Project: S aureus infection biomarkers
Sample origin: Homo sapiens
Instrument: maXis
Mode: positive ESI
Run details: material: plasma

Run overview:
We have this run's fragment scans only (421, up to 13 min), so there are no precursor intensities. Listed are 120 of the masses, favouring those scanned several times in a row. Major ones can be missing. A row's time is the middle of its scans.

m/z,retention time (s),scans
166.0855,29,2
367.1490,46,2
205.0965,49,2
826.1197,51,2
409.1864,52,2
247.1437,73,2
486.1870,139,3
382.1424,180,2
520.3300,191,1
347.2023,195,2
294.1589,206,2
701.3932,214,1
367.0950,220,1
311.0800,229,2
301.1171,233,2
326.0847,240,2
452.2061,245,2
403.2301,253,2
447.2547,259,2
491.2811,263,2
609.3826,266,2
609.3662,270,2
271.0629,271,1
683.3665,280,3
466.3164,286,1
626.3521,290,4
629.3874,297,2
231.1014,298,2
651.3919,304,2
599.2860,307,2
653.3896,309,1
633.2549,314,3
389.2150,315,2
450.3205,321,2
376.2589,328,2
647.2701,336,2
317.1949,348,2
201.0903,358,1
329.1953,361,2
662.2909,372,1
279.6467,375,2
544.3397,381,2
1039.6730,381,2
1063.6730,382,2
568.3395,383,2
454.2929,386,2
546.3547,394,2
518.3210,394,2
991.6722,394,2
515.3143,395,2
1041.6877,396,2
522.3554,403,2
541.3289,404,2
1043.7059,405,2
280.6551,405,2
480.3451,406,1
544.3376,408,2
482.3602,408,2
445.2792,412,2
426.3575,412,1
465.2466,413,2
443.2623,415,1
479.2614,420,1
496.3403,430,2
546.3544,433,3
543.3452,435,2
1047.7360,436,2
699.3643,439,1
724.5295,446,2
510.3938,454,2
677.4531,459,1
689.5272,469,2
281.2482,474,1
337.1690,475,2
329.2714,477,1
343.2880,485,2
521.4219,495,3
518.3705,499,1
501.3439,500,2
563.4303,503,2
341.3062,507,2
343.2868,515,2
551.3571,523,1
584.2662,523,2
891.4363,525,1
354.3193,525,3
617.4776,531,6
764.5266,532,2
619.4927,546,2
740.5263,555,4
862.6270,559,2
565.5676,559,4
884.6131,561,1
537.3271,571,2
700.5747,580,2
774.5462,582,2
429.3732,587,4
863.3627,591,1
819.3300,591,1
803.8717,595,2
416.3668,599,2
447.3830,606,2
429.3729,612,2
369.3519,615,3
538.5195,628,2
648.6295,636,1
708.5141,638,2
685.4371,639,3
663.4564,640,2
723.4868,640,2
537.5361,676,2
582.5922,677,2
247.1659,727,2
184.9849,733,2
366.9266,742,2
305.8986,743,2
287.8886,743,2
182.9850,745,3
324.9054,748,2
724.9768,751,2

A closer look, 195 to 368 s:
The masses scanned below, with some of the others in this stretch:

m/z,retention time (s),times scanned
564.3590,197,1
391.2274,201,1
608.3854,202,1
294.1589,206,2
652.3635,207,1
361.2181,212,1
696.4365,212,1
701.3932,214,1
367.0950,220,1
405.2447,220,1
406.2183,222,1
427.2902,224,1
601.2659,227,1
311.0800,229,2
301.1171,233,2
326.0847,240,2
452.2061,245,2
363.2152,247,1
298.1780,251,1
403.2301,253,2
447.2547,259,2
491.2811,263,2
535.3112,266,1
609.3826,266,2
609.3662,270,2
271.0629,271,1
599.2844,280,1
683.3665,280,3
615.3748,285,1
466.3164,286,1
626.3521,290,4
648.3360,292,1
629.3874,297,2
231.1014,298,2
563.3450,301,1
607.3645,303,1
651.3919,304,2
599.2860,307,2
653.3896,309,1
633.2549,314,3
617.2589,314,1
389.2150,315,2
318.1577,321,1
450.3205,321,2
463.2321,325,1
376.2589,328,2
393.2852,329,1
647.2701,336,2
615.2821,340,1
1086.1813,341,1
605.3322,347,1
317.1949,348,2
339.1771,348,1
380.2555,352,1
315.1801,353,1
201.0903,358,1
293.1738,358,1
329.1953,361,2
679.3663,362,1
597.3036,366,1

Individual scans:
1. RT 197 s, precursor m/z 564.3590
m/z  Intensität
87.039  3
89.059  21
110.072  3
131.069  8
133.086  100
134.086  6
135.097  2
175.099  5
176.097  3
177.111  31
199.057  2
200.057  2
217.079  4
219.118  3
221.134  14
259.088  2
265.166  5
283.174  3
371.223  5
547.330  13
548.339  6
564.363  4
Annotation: Level 3: C24H50O13 | [M+NH4]+ | dodecaethylene glycol or isomer | OCCOCCOCCOCCOCCOCCOCCOCCOCCOCCOCCOCCO.
Annotated peaks: 564.363: precursor | 547.330: C24H51O13+ (loss of NH3) | 177.111: C8H17O4+ | 133.086: C6H13O3+ | 131.069: C6H11O3+ | 89.059: C4H9O2+

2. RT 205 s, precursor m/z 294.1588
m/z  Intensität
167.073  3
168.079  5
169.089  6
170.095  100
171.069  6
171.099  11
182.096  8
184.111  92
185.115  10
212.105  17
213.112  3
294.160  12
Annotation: ondansetron, C18H19N3O, [M+H]+, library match (level 2). SMILES Cc1nccn1CC1CCc2c(c3ccccc3n2C)C1=O.
Annotated peaks: 294.160: precursor | 212.105: C14H14NO+ (piece *CC1CCc2c(c3ccccc3n2C)C1=O) | 184.111: C13H14N+ | 182.096: C13H12N+ | 170.095: C12H12N+ | 168.079: C12H10N+

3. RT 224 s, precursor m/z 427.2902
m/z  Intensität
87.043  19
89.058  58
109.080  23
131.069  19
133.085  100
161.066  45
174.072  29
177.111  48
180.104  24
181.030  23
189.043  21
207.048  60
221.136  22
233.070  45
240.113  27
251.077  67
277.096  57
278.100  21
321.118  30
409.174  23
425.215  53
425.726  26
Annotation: Ion formula probably C20H43O9+. Some main peaks are unassigned, so the spectrum may be mixed.

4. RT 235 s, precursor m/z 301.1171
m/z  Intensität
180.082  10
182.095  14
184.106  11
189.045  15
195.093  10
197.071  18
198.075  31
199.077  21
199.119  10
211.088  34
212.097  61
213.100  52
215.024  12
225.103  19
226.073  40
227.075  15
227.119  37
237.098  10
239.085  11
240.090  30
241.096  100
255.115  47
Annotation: Ion C16H17N2O4+, likely [M+H]+ of C16H16N2O4; structure open. Estimated probability 0.92.
Annotated peaks: 255.115: C15H15N2O2+ (loss of CH2O2) | 241.096: C14H13N2O2+ (loss of C2H4O2) | 227.119: C14H15N2O+ (loss of C2H2O3) | 225.103: C14H13N2O+ (loss of C2H4O3) | 213.100: C13H13N2O+ (loss of C3H4O3) | 211.088: C13H11N2O+ (loss of C3H6O3) | 198.075: C9H12NO4+ | 197.071: C12H9N2O+ | 195.093: C13H11N2+ | 182.095: C13H12N+ | 180.082: C13H10N+

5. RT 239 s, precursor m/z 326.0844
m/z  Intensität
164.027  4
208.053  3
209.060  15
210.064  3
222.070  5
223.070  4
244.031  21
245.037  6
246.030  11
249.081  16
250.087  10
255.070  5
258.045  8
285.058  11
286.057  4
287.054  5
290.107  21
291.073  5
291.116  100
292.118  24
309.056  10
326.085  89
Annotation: Level 2: Midazolam | C18H13ClFN3 | [M+H]+ | Cc1ncc2n1-c1ccc(Cl)cc1C(c1ccccc1F)=NC2.
Annotated peaks: 326.085: precursor | 309.056: C18H11ClFN2+ (loss of NH3) | 290.107: C18H13FN3+ (loss of HCl) | 285.058: C16H11ClFN2+ (loss of C2H3N) | 258.045: C15H10ClFN+ (loss of C3H4N2) | 255.070: C15H12ClN2+ (loss of C3H2FN) | 249.081: C16H10FN2+ (loss of C2H4ClN) | 244.031: C14H8ClFN+ (loss of C4H6N2) | 222.070: C15H9FN+ | 208.053: C14H7FN+ | 164.027: C9H7ClN+

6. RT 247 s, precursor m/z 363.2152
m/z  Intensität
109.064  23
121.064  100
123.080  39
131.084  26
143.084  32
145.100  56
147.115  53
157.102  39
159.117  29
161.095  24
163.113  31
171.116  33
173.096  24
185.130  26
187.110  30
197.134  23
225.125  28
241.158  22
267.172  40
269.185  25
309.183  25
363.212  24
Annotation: Hydrocortisone, C21H30O5, [M+H]+, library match (level 2). SMILES CC12CCC(=O)C=C1CCC1C2C(O)CC2(C)C1CCC2(O)C(=O)CO.
Annotated peaks: 363.212: precursor | 309.183: C21H25O2+ (loss of 3 H2O) | 267.172: C19H23O+ | 241.158: C17H21O+ | 187.110: C13H15O+ | 185.130: C14H17+ | 173.096: C12H13O+ | 171.116: C13H15+ | 163.113: C11H15O+ | 161.095: C11H13O+ | 159.117: C12H15+ | 157.102: C12H13+ | 147.115: C11H15+ | 145.100: C11H13+ | 143.084: C11H11+ | 131.084: C10H11+ | 123.080: C8H11O+ | 121.064: C8H9O+ | 109.064: C7H9O+

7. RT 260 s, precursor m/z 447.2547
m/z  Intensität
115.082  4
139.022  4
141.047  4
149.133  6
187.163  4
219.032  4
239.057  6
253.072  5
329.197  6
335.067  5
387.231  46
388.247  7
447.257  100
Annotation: Losses from the precursor: C2H4O2 to 387.231. Small ions: 149.133 C11H17+.

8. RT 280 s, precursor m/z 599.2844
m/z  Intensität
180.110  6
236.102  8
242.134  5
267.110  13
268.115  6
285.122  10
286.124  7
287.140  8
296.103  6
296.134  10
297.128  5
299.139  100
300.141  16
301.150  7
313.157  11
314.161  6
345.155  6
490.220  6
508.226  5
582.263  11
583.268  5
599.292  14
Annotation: Ion C34H39N4O6+, likely [M+H]+ of C34H38N4O6; structure open. Estimated probability 0.94.
Annotated peaks: 582.263: C34H36N3O6+ (loss of NH3) | 508.226: C31H30N3O4+ (loss of C3H9NO2) | 490.220: C29H32NO6+ | 313.157: C23H21O+ | 301.150: C12H21N4O5+ | 297.128: C22H17O+ | 286.124: C20H16NO+ | 285.122: C16H17N2O3+ | 242.134: C7H20N3O6+ | 236.102: C11H14N3O3+

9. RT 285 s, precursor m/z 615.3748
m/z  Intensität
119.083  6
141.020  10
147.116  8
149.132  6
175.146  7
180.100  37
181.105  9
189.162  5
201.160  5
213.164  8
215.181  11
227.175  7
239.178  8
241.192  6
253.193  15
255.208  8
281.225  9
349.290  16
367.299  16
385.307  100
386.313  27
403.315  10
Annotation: Ion C32H55O11+, likely [M+H]+ of C32H54O11; structure open. Estimated probability 0.91.
Annotated peaks: 403.315: C26H43O3+ | 385.307: C26H41O2+ | 349.290: C19H41O5+ | 281.225: C21H29+ | 255.208: C19H27+ | 253.193: C19H25+ | 241.192: C18H25+ | 239.178: C18H23+ | 215.181: C16H23+ | 213.164: C16H21+ | 189.162: C14H21+ | 175.146: C13H19+ | 149.132: C11H17+ | 147.116: C11H15+ | 141.020: C6H5O4+ | 119.083: C9H11+

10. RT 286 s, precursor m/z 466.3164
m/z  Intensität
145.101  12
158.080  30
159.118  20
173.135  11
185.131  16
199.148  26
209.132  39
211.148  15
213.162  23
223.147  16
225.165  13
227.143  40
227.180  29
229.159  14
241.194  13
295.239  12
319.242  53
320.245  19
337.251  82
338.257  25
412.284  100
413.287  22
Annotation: [M+H]+, C26H43NO6, CC(CCC(=O)NCC(=O)O)C1CCC2C3C(O)CC4CC(O)CCC4(C)C3CC(O)C12C, glycocholic acid [level 2].
Annotated peaks: 412.284: C26H38NO3+ (loss of 3 H2O) | 337.251: C24H33O+ | 319.242: C24H31+ | 241.194: C18H25+ | 229.159: C16H21O+ | 227.180: C17H23+ | 227.143: C16H19O+ | 225.165: C17H21+ | 223.147: C17H19+ | 213.162: C16H21+ | 211.148: C16H19+ | 209.132: C16H17+ | 199.148: C15H19+ | 185.131: C14H17+ | 159.118: C12H15+ | 158.080: C7H12NO3+ (piece *C(C)CCC(=O)NCC(=O)O) | 145.101: C11H13+

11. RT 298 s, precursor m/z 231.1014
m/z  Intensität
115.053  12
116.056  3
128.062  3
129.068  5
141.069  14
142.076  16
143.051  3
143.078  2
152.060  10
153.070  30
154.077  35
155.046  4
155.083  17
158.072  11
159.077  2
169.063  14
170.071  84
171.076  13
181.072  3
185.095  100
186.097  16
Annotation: Ion C14H15O3+, likely [M+H]+ of C14H14O3; structure open. Estimated probability 0.97.
Annotated peaks: 185.095: C13H13O+ (loss of CH2O2) | 169.063: C12H9O+ (loss of C2H6O2) | 155.083: C12H11+ (loss of C2H4O3) | 153.070: C12H9+ (loss of C2H6O3) | 141.069: C11H9+ (loss of C3H6O3) | 129.068: C10H9+ | 115.053: C9H7+

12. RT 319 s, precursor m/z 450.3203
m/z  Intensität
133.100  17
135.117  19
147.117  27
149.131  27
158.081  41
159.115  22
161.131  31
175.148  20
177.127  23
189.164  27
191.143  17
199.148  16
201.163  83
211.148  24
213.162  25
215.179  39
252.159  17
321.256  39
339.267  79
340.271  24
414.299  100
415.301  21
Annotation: Tentative: Glycoursodeoxycholic acid (C26H43NO5, [M+H]+), CC(CCC(=O)NCC(=O)O)C1CCC2C3C(O)CC4CC(O)CCC4(C)C3CCC12C, or a close isomer. The isomer glycodeoxycholic acid (CC(CCC(=O)NCC(=O)O)C1CCC2C3CCC4CC(O)CCC4(C)C3CC(O)C12C) fits about as well.
Annotated peaks: 414.299: C26H40NO3+ (loss of 2 H2O) | 339.267: C24H35O+ | 321.256: C24H33+ | 252.159: C14H22NO3+ | 215.179: C16H23+ | 213.162: C16H21+ | 211.148: C16H19+ | 201.163: C15H21+ | 199.148: C15H19+ | 191.143: C13H19O+ | 189.164: C14H21+ | 177.127: C12H17O+ | 175.148: C13H19+ | 161.131: C12H17+ | 159.115: C12H15+ | 158.081: C7H12NO3+ | 149.131: C11H17+ | 147.117: C11H15+ | 135.117: C10H15+ | 133.100: C10H13+

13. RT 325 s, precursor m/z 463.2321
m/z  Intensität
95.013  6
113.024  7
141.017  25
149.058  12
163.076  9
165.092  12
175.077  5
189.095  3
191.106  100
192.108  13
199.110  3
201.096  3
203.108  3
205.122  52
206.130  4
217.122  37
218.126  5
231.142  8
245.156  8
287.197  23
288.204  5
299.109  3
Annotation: The ion is C25H35O8+. Estimated probability 0.98.
Annotated peaks: 287.197: C19H27O2+ | 217.122: C14H17O2+ | 205.122: C13H17O2+ | 191.106: C12H15O2+ | 175.077: C11H11O2+ | 165.092: C10H13O2+ | 163.076: C10H11O2+ | 149.058: C9H9O2+ | 141.017: C6H5O4+ | 113.024: C5H5O3+ | 95.013: C5H3O2+

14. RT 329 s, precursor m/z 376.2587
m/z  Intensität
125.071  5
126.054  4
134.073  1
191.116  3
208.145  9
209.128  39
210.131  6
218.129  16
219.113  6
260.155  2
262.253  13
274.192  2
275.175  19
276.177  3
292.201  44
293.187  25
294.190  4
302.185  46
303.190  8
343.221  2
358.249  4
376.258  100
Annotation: Tentatively CC(C)(C)C(=O)Nc1cc(NC(=O)C(C)(C)C)cc(NC(=O)C(C)(C)C)c1 (C21H33N3O3, [M+H]+). Estimated probability 0.70.
Candidates for C21H33N3O3 [M+H]+, with the chance of each: 0.70 CC(C)(C)C(=O)Nc1cc(NC(=O)C(C)(C)C)cc(NC(=O)C(C)(C)C)c1 | 0.30 not listed
Annotated peaks: 376.258: precursor | 358.249: C21H32N3O2+ (loss of H2O) | 302.185: C17H24N3O2+ (loss of C4H10O) | 292.201: C16H26N3O2+ (loss of C5H8O) | 275.175: C16H23N2O2+ | 274.192: C16H24N3O+ | 262.253: C18H32N+ | 219.113: C12H15N2O2+ | 218.129: C12H16N3O+ | 209.128: C11H17N2O2+ | 191.116: C11H15N2O+ | 126.054: C6H8NO2+ | 125.071: C6H9N2O+

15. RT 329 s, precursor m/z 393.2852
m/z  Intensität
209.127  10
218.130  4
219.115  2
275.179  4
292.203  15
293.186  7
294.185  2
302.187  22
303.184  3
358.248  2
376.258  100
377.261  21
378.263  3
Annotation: Comes out with scan 14, and the two masses fit one molecule, C21H33N3O3, as [M+H]+ there and [M+NH4]+ here. Tentatively CC(C)(C)C(=O)Nc1cc(NC(=O)C(C)(C)C)cc(NC(=O)C(C)(C)C)c1 (C21H33N3O3, [M+NH4]+). Estimated probability 0.67. Likely class: Benzene and substituted derivatives.
Candidates for C21H33N3O3 [M+NH4]+, with the chance of each: 0.67 CC(C)(C)C(=O)Nc1cc(NC(=O)C(C)(C)C)cc(NC(=O)C(C)(C)C)c1 | 0.05 N-[3,5-bis(2-methylbutanoylamino)phenyl]-2-methylbutanamide, CCC(C)C(=O)Nc1cc(NC(=O)C(C)CC)cc(NC(=O)C(C)CC)c1 | 0.28 not listed
Annotated peaks: 376.258: C21H34N3O3+ (loss of NH3) | 293.186: C16H25N2O3+ | 292.203: C16H26N3O2+ | 209.127: C11H17N2O2+

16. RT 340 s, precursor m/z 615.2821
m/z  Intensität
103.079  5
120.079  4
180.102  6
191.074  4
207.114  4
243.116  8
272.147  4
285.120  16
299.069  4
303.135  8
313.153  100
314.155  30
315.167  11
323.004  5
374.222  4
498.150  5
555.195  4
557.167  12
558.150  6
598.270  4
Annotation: Ion formula probably C34H39N4O7+. A better scan would help confirm this. Estimated probability 0.67.
Annotated peaks: 498.150: C29H24NO7+ | 180.102: C10H14NO2+ | 120.079: C8H10N+

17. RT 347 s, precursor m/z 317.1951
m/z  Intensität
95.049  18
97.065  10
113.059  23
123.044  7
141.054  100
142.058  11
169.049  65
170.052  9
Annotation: Ion C16H29O6+, likely [M+H]+ of C16H28O6; structure open. Estimated probability 0.98.
Annotated peaks: 169.049: C8H9O4+ | 141.054: C7H9O3+ | 123.044: C7H7O2+ | 113.059: C6H9O2+ | 97.065: C6H9O+ | 95.049: C6H7O+

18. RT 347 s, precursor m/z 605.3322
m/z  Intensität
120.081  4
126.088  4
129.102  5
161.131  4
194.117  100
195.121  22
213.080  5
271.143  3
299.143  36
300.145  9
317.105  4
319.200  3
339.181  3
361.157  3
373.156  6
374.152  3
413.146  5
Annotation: Ion C34H45N4O6+, likely [M+H]+ of C34H44N4O6; structure open. A better scan would help confirm this. Estimated probability 0.89.
Annotated peaks: 413.146: C20H21N4O6+ | 373.156: C23H21N2O3+ | 299.143: C22H19O+ | 194.117: C11H16NO2+ | 129.102: C6H13N2O+ | 120.081: C8H10N+

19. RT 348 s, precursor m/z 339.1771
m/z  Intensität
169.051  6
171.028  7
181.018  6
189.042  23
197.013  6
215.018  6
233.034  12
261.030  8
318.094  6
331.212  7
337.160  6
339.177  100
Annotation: Appears at about the same time as scan 17, and the two masses fit one molecule, C16H28O6, as [M+H]+ there and [M+Na]+ here. That would make the ion C16H28NaO6+.

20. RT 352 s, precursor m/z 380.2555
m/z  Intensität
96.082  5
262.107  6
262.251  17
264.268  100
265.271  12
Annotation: The ion is C18H39NO5P+.

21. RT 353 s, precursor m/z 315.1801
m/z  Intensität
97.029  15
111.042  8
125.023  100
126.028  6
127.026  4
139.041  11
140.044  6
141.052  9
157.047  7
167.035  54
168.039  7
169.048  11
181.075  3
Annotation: Ion formula probably C16H27O6+. Estimated probability 0.59.
Annotated peaks: 169.048: C8H9O4+ | 167.035: C8H7O4+ | 157.047: C7H9O4+ | 125.023: C6H5O3+ | 111.042: C6H7O2+ | 97.029: C5H5O2+

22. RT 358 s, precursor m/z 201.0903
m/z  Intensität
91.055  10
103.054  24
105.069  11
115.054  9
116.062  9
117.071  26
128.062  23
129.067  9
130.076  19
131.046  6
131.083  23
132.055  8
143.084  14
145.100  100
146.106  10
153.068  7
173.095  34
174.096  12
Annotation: The ion is C13H13O2+. Estimated probability 0.99.
Annotated peaks: 173.095: C12H13O+ (loss of CO) | 153.068: C12H9+ (loss of CH4O2) | 145.100: C11H13+ (loss of C2O2) | 143.084: C11H11+ (loss of C2H2O2) | 117.071: C9H9+ (loss of C4H4O2) | 115.054: C9H7+ (loss of C4H6O2) | 105.069: C8H9+ (loss of C5H4O2) | 103.054: C8H7+ (loss of C5H6O2) | 91.055: C7H7+

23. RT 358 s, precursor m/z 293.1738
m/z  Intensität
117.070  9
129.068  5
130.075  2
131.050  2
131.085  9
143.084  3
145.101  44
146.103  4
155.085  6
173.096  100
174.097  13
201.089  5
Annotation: Ion C17H25O4+, likely [M+H]+ of C17H24O4; structure open. Estimated probability 0.90.
Candidates for C17H24O4 [M+H]+, with the chance of each: 0.07 diethyl 2-benzylhexanedioate, CCOC(=O)CCCC(Cc1ccccc1)C(=O)OCC | 0.04 diethyl 2-ethyl-2-(2-phenylethyl)propanedioate, CCOC(=O)C(CC)(CCc1ccccc1)C(=O)OCC | 0.89 not listed
Annotated peaks: 173.096: C12H13O+ | 155.085: C12H11+ | 145.101: C11H13+ | 131.085: C10H11+ | 129.068: C10H9+ | 117.070: C9H9+

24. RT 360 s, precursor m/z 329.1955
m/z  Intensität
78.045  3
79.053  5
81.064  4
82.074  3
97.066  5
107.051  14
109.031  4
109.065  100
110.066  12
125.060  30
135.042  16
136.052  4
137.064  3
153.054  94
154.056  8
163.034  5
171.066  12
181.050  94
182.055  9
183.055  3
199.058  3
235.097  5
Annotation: Ion C17H29O6+, likely [M+H]+ of C17H28O6; structure open. Estimated probability 0.98.
Candidates for C17H28O6 [M+H]+, with the chance of each: 0.08 3,5-bis(butoxycarbonyl)cyclohexane-1-carboxylic acid, CCCCOC(=O)C1CC(C(=O)O)CC(C(=O)OCCCC)C1 | 0.06 CC(C)COC(=O)C1CCCC(C(=O)O)C1C(=O)OCC(C)C | 0.06 2,3-bis(butoxycarbonyl)cyclohexane-1-carboxylic acid, CCCCOC(=O)C1CCCC(C(=O)O)C1C(=O)OCCCC | 0.05 2,6-bis(butoxycarbonyl)cyclohexane-1-carboxylic acid, CCCCOC(=O)C1CCCC(C(=O)OCCCC)C1C(=O)O | 0.05 3,4-bis(butoxycarbonyl)cyclohexane-1-carboxylic acid, CCCCOC(=O)C1CCC(C(=O)O)CC1C(=O)OCCCC | 0.70 not listed
Annotated peaks: 181.050: C9H9O4+ | 171.066: C8H11O4+ | 153.054: C8H9O3+ | 135.042: C8H7O2+ | 125.060: C7H9O2+ | 109.065: C7H9O+ | 97.066: C6H9O+ | 79.053: C6H7+

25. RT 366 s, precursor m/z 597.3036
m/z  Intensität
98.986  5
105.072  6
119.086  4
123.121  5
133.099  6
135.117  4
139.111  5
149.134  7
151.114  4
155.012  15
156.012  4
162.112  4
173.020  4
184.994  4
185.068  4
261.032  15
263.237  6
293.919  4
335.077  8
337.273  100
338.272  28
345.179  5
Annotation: Tentatively the lipid LPI 18:2 (C27H49O12P, [M+H]+). Estimated probability 0.64.
Annotated peaks: 345.179: C17H30O5P+ | 337.273: C21H37O3+ | 263.237: C18H31O+ | 149.134: C11H17+ | 139.111: C9H15O+ | 135.117: C10H15+ | 133.099: C10H13+

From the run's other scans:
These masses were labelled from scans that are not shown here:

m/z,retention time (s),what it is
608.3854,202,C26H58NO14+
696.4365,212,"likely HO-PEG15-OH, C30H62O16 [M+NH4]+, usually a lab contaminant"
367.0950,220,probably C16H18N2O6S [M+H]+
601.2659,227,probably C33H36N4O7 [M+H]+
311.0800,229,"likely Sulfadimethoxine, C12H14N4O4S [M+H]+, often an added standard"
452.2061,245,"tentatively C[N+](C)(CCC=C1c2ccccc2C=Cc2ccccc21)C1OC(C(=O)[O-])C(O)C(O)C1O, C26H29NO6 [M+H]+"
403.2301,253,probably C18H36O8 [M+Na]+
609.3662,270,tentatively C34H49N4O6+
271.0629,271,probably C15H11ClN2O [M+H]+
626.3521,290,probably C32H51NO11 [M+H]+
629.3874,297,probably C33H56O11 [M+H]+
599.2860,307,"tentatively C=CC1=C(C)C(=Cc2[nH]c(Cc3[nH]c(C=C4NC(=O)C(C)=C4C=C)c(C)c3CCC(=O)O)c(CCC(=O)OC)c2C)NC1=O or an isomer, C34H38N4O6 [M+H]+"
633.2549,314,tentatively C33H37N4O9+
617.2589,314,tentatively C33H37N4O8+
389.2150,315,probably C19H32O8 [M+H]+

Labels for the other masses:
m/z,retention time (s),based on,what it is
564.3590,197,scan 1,"tentatively dodecaethylene glycol or an isomer, C24H50O13 [M+NH4]+, usually a lab contaminant"
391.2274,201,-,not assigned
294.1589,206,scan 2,"putatively ondansetron, C18H19N3O [M+H]+"
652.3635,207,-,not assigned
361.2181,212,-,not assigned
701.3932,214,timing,"probably [M+Na]+ of the molecule that gives 696.4365 (likely HO-PEG15-OH), usually a lab contaminant"
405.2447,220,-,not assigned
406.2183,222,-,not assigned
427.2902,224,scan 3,tentatively C20H43O9+ (the spectrum may be mixed)
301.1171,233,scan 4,probably C16H16N2O4 [M+H]+
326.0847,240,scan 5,"putatively Midazolam, C18H13ClFN3 [M+H]+"
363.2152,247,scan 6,"putatively Hydrocortisone, C21H30O5 [M+H]+"
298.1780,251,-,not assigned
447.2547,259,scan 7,not assigned
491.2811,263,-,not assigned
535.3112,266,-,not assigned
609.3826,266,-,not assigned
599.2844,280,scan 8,probably C34H38N4O6 [M+H]+
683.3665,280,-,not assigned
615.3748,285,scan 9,probably C32H54O11 [M+H]+
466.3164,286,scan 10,"putatively glycocholic acid, C26H43NO6 [M+H]+"
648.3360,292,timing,probably [M+Na]+ of the molecule that gives 626.3521 (C32H51NO11)
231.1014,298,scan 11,probably C14H14O3 [M+H]+
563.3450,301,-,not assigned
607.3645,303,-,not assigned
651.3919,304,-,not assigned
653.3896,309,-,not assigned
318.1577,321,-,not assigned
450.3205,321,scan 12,"tentatively Glycoursodeoxycholic acid or an isomer, C26H43NO5 [M+H]+"
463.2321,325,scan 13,C25H35O8+
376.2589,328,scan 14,"tentatively CC(C)(C)C(=O)Nc1cc(NC(=O)C(C)(C)C)cc(NC(=O)C(C)(C)C)c1, C21H33N3O3 [M+H]+, usually a lab contaminant"
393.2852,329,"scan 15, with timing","probably [M+NH4]+ of the molecule that gives 376.2589 (C21H33N3O3), usually a lab contaminant"
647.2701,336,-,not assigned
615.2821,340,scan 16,tentatively C34H39N4O7+
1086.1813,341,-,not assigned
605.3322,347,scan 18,probably C34H44N4O6 [M+H]+
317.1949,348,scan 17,probably C16H28O6 [M+H]+
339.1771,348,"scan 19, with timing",probably [M+Na]+ of the molecule that gives 317.1949 (C16H28O6)
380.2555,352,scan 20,probably C18H39NO5P+
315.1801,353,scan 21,tentatively C16H27O6+
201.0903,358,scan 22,C13H13O2+
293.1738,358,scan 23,probably C17H24O4 [M+H]+
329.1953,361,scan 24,probably C17H28O6 [M+H]+
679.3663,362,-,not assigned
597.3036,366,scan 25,"tentatively LPI 18:2, C27H49O12P [M+H]+"

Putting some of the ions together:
- At 212 s, 2 masses probably come from one molecule, likely HO-PEG15-OH (C30H62O16), usually a lab contaminant: 696.4365 [M+NH4]+ and 701.3932 [M+Na]+.
- At 290 s, 2 masses probably come from one molecule, C32H51NO11: 626.3521 [M+H]+ and 648.3360 [M+Na]+.
- At 328 s, 2 masses probably come from one molecule, tentatively CC(C)(C)C(=O)Nc1cc(NC(=O)C(C)(C)C)cc(NC(=O)C(C)(C)C)c1 (C21H33N3O3), usually a lab contaminant: 376.2589 [M+H]+ and 393.2852 [M+NH4]+.
- At 348 s, 2 masses probably come from one molecule, C16H28O6: 317.1949 [M+H]+ and 339.1771 [M+Na]+.